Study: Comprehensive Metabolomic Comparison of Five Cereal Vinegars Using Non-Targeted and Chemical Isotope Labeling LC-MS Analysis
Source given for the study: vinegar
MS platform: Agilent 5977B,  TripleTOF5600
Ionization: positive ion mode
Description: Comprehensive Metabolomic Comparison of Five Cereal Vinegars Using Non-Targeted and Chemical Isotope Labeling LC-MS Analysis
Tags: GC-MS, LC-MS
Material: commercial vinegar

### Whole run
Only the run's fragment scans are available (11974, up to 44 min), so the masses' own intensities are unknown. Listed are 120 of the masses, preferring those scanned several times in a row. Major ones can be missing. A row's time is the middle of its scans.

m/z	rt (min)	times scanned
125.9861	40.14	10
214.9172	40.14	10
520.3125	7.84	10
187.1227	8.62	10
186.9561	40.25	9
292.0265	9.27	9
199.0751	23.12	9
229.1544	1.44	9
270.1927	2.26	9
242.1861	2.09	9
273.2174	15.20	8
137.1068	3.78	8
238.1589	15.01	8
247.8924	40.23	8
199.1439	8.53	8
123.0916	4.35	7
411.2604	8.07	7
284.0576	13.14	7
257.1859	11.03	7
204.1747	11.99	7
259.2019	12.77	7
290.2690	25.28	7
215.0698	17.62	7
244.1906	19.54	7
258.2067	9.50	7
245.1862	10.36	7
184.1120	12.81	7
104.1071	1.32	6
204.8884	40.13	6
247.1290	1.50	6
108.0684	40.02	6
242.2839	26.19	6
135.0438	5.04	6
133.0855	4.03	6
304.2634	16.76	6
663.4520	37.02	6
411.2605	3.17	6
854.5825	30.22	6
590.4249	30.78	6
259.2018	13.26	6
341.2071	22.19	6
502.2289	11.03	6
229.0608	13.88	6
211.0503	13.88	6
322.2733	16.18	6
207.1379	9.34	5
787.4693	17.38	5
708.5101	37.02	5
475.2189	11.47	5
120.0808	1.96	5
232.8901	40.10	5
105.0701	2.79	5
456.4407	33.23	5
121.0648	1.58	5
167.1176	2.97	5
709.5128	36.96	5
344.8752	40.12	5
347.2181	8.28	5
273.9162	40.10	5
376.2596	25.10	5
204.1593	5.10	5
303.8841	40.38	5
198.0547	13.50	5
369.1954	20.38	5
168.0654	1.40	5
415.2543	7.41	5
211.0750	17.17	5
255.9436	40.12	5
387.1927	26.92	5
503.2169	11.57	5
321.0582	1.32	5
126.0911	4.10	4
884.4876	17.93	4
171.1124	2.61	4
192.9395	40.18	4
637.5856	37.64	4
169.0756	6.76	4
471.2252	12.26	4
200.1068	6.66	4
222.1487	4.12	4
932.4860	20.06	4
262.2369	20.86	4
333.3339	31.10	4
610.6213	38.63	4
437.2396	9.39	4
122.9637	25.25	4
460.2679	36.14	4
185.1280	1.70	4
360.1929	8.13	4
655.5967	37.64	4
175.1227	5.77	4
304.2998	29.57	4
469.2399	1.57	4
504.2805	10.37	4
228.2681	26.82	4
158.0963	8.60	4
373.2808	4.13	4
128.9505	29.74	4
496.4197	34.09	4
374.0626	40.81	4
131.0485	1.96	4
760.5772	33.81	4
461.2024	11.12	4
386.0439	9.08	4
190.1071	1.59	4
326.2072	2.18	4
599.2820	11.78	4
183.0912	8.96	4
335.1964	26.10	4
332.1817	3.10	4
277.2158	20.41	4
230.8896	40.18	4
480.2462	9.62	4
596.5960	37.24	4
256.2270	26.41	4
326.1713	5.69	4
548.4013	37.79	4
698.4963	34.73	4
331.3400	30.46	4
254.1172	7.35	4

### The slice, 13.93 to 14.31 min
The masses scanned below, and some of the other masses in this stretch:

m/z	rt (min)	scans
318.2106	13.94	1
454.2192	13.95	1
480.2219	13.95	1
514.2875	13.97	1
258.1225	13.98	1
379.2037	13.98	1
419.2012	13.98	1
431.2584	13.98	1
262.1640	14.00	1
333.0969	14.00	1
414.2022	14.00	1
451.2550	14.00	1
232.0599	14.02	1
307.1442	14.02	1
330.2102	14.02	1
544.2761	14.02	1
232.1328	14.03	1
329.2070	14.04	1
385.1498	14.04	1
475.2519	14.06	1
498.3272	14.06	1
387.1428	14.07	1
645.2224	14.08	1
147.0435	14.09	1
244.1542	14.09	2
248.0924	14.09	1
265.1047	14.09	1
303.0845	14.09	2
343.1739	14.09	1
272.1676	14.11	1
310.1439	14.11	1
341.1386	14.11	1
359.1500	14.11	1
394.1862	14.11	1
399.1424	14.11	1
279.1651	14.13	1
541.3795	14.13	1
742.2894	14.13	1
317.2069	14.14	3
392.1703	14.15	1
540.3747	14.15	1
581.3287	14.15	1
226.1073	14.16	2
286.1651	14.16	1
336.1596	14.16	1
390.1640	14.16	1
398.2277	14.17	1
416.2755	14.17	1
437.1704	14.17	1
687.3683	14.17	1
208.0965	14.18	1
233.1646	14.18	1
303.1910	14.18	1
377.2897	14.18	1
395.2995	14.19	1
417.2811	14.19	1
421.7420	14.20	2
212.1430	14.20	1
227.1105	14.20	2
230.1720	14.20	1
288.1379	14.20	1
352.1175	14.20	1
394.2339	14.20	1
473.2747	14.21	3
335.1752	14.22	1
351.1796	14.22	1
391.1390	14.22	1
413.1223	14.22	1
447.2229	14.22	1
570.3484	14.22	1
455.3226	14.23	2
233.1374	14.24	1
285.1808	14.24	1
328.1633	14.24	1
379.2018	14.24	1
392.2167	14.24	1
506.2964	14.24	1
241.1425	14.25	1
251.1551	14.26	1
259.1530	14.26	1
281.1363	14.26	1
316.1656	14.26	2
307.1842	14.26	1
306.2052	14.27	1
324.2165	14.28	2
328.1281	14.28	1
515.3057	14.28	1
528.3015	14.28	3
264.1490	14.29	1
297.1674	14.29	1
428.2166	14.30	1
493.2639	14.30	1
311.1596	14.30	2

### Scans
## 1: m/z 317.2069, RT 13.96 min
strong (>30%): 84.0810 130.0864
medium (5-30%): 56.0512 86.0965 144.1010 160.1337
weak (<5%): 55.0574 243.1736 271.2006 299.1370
Ion C15H29N2O5+, likely [M+H]+ of C15H28N2O5; structure open. Confidence 0.96. Likely class: Carboxylic acids and derivatives.
Assigned peaks: 160.1337 C8H18NO2+ (C7H11NO3 lost) | 144.1010 C7H14NO2+ (C8H15NO3 lost) | 130.0864 C6H12NO2+ (C9H17NO3 lost) | 86.0965 C5H12N+ | 84.0810 C5H10N+

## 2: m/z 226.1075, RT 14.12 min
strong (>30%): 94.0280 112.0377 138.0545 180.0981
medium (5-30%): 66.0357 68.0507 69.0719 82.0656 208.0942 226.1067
Best ion formula, uncertain: C11H16NO4+. The call may need more than this one scan.

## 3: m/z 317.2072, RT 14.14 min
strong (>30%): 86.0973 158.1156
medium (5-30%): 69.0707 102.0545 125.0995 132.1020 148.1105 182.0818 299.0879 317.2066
Ion C15H29N2O5+, likely [M+H]+ of C15H28N2O5; structure open. Confidence 0.87. Likely class: Carboxylic acids and derivatives. This scan alone may not settle the call.
Assigned peaks: 317.2066 precursor | 132.1020 C6H14NO2+ (C9H15NO3 lost) | 102.0545 C4H8NO2+ | 86.0973 C5H12N+ | 69.0707 C5H9+

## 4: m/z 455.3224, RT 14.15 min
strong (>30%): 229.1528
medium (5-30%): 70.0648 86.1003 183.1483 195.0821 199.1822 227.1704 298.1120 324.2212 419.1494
Composition C23H43N4O5+; not identified further. This scan alone may not settle the call.

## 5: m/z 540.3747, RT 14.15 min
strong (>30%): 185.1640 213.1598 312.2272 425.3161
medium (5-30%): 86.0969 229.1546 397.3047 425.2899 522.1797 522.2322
Ion C27H50N5O6+, likely [M+H]+ of C27H49N5O6; structure open. Confidence 0.96.
Assigned peaks: 312.2272 C16H30N3O3+ | 229.1546 C11H21N2O3+ | 213.1598 C11H21N2O2+ | 86.0969 C5H12N+

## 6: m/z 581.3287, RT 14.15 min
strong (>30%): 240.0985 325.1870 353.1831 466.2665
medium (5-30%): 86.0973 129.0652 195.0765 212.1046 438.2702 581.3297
Ion C27H45N6O8+, likely [M+H]+ of C27H44N6O8; structure open. Confidence 0.99.
Assigned peaks: 581.3297 precursor | 466.2665 C22H36N5O6+ (C5H9NO2 lost) | 438.2702 C21H36N5O5+ (C6H9NO3 lost) | 353.1831 C16H25N4O5+ | 240.0985 C10H14N3O4+ | 195.0765 C9H11N2O3+ | 129.0652 C5H9N2O2+ | 86.0973 C5H12N+

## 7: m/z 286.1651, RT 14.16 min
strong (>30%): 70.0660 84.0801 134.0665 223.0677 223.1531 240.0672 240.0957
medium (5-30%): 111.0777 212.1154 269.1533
Candidate ion formulas, none certain: C14H24NO5+, score 0.22. Small ions: 84.0801 C5H10N+, 70.0660 C4H8N+.

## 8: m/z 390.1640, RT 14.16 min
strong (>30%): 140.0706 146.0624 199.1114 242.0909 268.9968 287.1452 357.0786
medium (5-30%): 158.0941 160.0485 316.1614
Not annotated.

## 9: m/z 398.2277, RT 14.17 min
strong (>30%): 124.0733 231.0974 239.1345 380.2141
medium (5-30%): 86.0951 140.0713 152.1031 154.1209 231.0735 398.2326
Small ions: 140.0713 C7H10NO2+.

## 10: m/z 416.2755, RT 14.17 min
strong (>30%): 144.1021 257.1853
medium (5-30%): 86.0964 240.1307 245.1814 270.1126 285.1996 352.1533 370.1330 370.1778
Ion C20H38N3O6+, likely [M+H]+ of C20H37N3O6; structure open. Confidence 0.87.
Assigned peaks: 257.1853 C13H25N2O3+ (C7H13NO3 lost) | 144.1021 C7H14NO2+ | 86.0964 C5H12N+

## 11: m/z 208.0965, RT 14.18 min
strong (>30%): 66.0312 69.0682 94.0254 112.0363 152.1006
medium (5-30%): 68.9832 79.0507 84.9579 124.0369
Best ion formula, uncertain: C11H14NO3+.

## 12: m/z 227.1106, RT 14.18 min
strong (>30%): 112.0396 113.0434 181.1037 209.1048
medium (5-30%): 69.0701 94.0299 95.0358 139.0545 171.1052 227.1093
Composition C11H16NO4+; not identified further. The selected precursor is its M+1 isotope peak.

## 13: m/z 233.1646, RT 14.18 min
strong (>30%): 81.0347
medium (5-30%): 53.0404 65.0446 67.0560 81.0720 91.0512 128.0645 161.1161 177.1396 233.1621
Ion C14H21N2O+, likely [M+H]+ of C14H20N2O; structure open. Confidence 0.71.
Assigned peaks: 177.1396 C11H17N2+ (C3H4O lost) | 81.0347 C5H5O+ (C9H16N2 lost)

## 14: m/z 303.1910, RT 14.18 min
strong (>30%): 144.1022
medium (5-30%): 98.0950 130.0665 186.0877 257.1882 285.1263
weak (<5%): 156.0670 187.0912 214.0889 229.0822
Best ion formula, uncertain: C14H27N2O5+. Another ion of the same compound would help confirm this. Confidence 0.77.
Assigned peaks: 257.1882 C13H25N2O3+ (CH2O2 lost) | 144.1022 C7H14NO2+ (C7H13NO3 lost)

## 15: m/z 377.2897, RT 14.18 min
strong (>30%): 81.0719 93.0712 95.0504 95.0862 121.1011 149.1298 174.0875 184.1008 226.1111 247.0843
Small ions: 121.1011 C9H13+, 95.0862 C7H11+, 95.0504 C6H7O+.

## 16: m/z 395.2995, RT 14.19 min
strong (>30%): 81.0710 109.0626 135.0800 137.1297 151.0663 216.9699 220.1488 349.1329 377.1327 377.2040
Small ions: 81.0710 C6H9+.

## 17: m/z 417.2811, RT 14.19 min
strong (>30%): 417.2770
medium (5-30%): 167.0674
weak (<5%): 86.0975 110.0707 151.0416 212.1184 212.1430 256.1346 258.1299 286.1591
Best ion formula, uncertain: C20H38N3O6+. The selected precursor is its M+1 isotope peak. Confidence 0.71.

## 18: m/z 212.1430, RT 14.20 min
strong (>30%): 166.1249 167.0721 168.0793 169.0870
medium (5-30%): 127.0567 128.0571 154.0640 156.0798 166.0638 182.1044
Best ion formula, uncertain: C15H18N+. The call may need more than this one scan.

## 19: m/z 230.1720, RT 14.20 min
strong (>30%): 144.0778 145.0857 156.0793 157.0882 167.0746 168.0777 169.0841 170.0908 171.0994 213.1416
Neutral losses: C3H9N to 171.0994.

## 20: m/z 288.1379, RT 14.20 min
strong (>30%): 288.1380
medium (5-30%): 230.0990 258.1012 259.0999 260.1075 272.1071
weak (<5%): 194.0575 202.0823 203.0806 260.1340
Ion C20H18NO+, likely [M+H]+ of C20H17NO; structure open. Confidence 0.80.
Assigned peaks: 272.1071 C19H14NO+ (CH4 lost) | 260.1075 C18H14NO+ (C2H4 lost) | 259.0999 C18H13NO+•

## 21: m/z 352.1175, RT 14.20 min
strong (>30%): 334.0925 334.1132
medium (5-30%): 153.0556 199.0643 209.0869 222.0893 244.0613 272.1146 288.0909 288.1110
Best ion formula, uncertain: C20H18NO5+. Much of the strong signal is not assigned to this ion.

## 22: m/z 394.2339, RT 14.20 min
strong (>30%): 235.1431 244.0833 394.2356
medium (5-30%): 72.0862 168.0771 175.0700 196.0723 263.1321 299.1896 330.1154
Not annotated.

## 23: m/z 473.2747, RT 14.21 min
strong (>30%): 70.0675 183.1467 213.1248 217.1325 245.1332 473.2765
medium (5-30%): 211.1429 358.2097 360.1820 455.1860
Ion C25H37N4O5+, likely [M+H]+ of C25H36N4O5; structure open. Confidence 0.91. Likely class: Polypeptides.
Assigned peaks: 473.2765 precursor | 360.1820 C20H26NO5+ (C5H11N3 lost) | 245.1332 C19H17+ | 217.1325 C13H17N2O+ | 213.1248 C10H17N2O3+
Possible structures for C25H36N4O5 [M+H]+ (probability): CC(C)CC(N)C(=O)N1CCCC1C(=O)NC(Cc1ccccc1)C(=O)N1CCCC1C(=O)O (in silico) (0.12) | CCC(C)C(N)C(=O)N1CCCC1C(=O)NC(Cc1ccccc1)C(=O)N1CCCC1C(=O)O (in silico) (0.06) | other (0.82)

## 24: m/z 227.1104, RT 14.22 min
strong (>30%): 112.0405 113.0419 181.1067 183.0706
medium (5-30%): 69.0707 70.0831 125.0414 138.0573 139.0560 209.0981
Composition C11H16NO4+; not identified further. The selected precursor is its M+1 isotope peak.

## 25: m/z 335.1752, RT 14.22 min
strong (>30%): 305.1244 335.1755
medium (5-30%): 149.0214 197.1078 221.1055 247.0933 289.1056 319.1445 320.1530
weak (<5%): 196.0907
Ion C21H23N2O2+, likely [M+H]+ of C21H22N2O2; structure open.

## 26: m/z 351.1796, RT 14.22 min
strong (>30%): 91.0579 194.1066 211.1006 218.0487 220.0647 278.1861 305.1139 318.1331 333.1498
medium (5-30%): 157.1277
Unknown.

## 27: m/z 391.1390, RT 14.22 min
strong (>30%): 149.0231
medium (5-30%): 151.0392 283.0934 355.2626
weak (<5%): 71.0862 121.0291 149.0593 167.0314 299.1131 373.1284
Ion C20H23O8+, likely [M+H]+ of C20H22O8; structure open. Confidence 0.83.
Assigned peaks: 151.0392 C8H7O3+ | 149.0593 C9H9O2+ | 149.0231 C8H5O3+ | 121.0291 C7H5O2+ | 71.0862 C5H11+

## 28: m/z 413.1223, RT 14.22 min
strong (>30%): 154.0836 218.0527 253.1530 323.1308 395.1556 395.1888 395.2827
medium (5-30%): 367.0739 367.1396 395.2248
Appears at about the same time as scan 27, and together they fit one molecule, C20H22O8, as [M+H]+ there and [M+Na]+ here. That would make the ion C20H22NaO8+.

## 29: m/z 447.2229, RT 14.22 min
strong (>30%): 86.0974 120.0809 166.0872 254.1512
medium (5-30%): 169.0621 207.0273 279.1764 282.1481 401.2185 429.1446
Best ion formula, uncertain: C22H31N4O6+. Confidence 0.76.
Assigned peaks: 401.2185 C21H29N4O4+ (CH2O2 lost) | 279.1764 C20H23O+ (C2H8N4O5 lost) | 254.1512 C12H20N3O3+ (C10H11NO3 lost) | 207.0273 C8H5N3O4+• | 169.0621 C7H9N2O3+ | 166.0872 C9H12NO2+ | 120.0809 C8H10N+ | 86.0974 C5H12N+

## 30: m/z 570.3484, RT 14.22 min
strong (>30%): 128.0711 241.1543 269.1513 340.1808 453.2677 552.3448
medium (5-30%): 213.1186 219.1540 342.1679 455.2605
Best ion formula, uncertain: C27H48N5O8+. Confidence 0.54.
Assigned peaks: 455.2605 C22H37N3O7+• | 340.1808 C11H26N5O7+ | 269.1513 C13H21N2O4+ | 241.1543 C12H21N2O3+ | 213.1186 C5H17N4O5+ | 128.0711 C6H10NO2+

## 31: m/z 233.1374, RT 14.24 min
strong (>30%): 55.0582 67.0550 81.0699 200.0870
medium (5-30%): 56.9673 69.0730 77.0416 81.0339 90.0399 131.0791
Best ion formula, uncertain: C11H21O5+. Confidence 0.68.
Assigned peaks: 81.0699 C6H9+ (C5H12O5 lost) | 81.0339 C5H5O+ | 67.0550 C5H7+ (C6H14O5 lost)

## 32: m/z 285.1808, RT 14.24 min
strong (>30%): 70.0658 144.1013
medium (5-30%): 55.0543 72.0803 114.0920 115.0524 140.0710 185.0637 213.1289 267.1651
[M+H]+ of C14H24N2O4; a weak lead is CCOC(=O)C1CCCN1C(=O)C(NC(C)=O)C(C)C or something close to it. Confidence 0.52. Likely class: Carboxylic acids and derivatives.
Assigned peaks: 144.1013 C7H14NO2+ (C7H11NO2 lost) | 140.0710 C7H10NO2+ (C7H15NO2 lost) | 114.0920 C6H12NO+ (C8H13NO3 lost) | 72.0803 C4H10N+ | 70.0658 C4H8N+ | 55.0543 C4H7+

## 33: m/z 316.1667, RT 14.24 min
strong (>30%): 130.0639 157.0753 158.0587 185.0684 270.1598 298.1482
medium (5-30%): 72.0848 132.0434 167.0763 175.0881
Composition C17H22N3O3+; not identified further. This scan alone may not settle the call.

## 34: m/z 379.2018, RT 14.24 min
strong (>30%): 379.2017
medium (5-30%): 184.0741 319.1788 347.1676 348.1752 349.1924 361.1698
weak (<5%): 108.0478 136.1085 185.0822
Neutral losses: CH2O to 349.1924.

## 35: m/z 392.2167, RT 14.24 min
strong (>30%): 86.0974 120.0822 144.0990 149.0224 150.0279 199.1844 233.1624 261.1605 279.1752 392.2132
Small ions: 86.0974 C5H12N+.

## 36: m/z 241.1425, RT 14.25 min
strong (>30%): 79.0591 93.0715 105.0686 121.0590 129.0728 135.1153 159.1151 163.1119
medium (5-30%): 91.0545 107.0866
Small ions: 91.0545 C7H7+.

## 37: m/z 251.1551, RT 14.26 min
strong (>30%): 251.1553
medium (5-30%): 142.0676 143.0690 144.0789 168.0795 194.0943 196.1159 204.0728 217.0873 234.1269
No annotation.

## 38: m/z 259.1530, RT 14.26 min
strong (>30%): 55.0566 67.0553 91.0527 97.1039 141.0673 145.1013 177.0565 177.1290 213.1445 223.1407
Small ions: 145.1013 C11H13+, 67.0553 C5H7+.

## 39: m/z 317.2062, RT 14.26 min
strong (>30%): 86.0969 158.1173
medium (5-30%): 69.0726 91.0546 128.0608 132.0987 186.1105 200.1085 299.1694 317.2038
Candidate ion formulas, none certain: C15H29N2O5+, score 0.16. Small ions: 91.0546 C7H7+, 86.0969 C5H12N+.

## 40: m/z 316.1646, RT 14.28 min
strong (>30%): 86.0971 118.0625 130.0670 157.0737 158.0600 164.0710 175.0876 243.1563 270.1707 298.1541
Composition C17H22N3O3+; not identified further. Confidence 0.97.
Assigned peaks: 298.1541 C17H20N3O2+ (H2O lost) | 175.0876 C10H11N2O+ (C7H11NO2 lost) | 164.0710 C9H10NO2+ (C8H12N2O lost) | 158.0600 C10H8NO+ (C7H14N2O2 lost) | 86.0971 C5H12N+

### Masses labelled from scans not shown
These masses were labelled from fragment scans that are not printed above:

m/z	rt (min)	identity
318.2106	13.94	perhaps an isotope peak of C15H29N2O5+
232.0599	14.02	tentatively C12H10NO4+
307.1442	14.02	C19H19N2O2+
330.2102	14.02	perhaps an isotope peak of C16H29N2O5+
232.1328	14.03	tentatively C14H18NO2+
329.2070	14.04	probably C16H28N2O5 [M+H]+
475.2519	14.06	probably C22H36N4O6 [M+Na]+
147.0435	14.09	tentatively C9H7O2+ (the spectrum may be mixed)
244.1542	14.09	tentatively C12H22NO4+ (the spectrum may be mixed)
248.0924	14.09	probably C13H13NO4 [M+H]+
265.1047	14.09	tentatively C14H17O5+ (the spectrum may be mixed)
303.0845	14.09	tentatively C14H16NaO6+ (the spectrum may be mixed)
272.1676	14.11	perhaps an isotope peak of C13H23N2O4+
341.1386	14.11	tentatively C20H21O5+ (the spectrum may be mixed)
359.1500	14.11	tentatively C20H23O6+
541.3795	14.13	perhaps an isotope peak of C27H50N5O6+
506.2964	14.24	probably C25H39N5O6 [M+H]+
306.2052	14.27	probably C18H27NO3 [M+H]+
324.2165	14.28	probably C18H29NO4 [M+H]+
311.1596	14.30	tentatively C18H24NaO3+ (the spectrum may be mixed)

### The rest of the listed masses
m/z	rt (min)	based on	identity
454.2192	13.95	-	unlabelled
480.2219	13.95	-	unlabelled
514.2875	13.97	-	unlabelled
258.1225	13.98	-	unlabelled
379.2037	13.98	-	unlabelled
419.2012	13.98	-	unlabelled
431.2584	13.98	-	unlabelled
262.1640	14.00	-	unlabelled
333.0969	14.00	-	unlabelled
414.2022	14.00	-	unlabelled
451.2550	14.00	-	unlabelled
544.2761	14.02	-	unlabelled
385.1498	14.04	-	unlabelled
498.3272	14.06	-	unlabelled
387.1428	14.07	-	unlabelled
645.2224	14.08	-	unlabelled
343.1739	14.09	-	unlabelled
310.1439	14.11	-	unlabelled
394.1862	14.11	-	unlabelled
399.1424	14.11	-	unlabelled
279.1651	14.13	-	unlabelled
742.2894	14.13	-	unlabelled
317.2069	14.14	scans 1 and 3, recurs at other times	probably C15H28N2O5 [M+H]+ (perhaps background, or a peak's tail)
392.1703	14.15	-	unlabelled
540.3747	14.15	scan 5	probably C27H49N5O6 [M+H]+
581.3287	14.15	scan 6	probably C27H44N6O8 [M+H]+
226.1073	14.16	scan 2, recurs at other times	tentatively C11H16NO4+ (perhaps background, or a peak's tail)
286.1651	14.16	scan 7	unlabelled
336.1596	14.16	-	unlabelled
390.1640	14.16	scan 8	unlabelled
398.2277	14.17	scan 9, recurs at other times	unlabelled (perhaps background, or a peak's tail)
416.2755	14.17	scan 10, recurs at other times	probably C20H37N3O6 [M+H]+ (perhaps background, or a peak's tail)
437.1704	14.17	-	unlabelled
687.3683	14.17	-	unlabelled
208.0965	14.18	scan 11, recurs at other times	tentatively C11H14NO3+ (perhaps background, or a peak's tail)
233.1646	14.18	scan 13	probably C14H20N2O [M+H]+
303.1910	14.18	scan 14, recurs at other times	tentatively C14H27N2O5+ (perhaps background, or a peak's tail)
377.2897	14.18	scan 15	unlabelled
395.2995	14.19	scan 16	unlabelled
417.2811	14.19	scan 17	perhaps an isotope peak of C20H38N3O6+
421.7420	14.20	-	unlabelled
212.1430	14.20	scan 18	tentatively C15H18N+
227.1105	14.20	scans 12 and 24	perhaps an isotope peak of C11H16NO4+
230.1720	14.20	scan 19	unlabelled
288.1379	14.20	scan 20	probably C20H17NO [M+H]+
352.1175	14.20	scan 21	tentatively C20H18NO5+ (the spectrum may be mixed)
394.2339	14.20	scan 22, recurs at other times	unlabelled (perhaps background, or a peak's tail)
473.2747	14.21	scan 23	probably C25H36N4O5 [M+H]+
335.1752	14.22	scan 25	probably C21H22N2O2 [M+H]+
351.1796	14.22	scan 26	unlabelled
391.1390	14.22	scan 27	probably C20H22O8 [M+H]+
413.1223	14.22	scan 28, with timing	probably [M+Na]+ of the molecule that gives 391.1390 (C20H22O8)
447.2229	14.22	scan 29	tentatively C22H31N4O6+
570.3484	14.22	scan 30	tentatively C27H48N5O8+
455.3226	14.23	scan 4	probably C23H43N4O5+
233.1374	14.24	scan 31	tentatively C11H21O5+
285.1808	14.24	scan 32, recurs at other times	tentatively CCOC(=O)C1CCCN1C(=O)C(NC(C)=O)C(C)C or an isomer, C14H24N2O4 [M+H]+ (perhaps background, or a peak's tail)
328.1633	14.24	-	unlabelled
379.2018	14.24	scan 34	unlabelled
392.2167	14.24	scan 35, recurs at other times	unlabelled (perhaps background, or a peak's tail)
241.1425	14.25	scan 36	unlabelled
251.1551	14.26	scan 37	unlabelled
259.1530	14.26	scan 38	unlabelled
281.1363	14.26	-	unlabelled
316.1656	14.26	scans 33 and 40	probably C17H22N3O3+
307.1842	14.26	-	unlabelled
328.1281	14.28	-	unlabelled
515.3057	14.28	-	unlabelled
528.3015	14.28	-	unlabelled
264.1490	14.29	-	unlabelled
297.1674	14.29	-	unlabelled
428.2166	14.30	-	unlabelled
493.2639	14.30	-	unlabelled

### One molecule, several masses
- At 14.22 min, 2 masses probably come from one molecule, C20H22O8: 391.1390 [M+H]+ and 413.1223 [M+Na]+.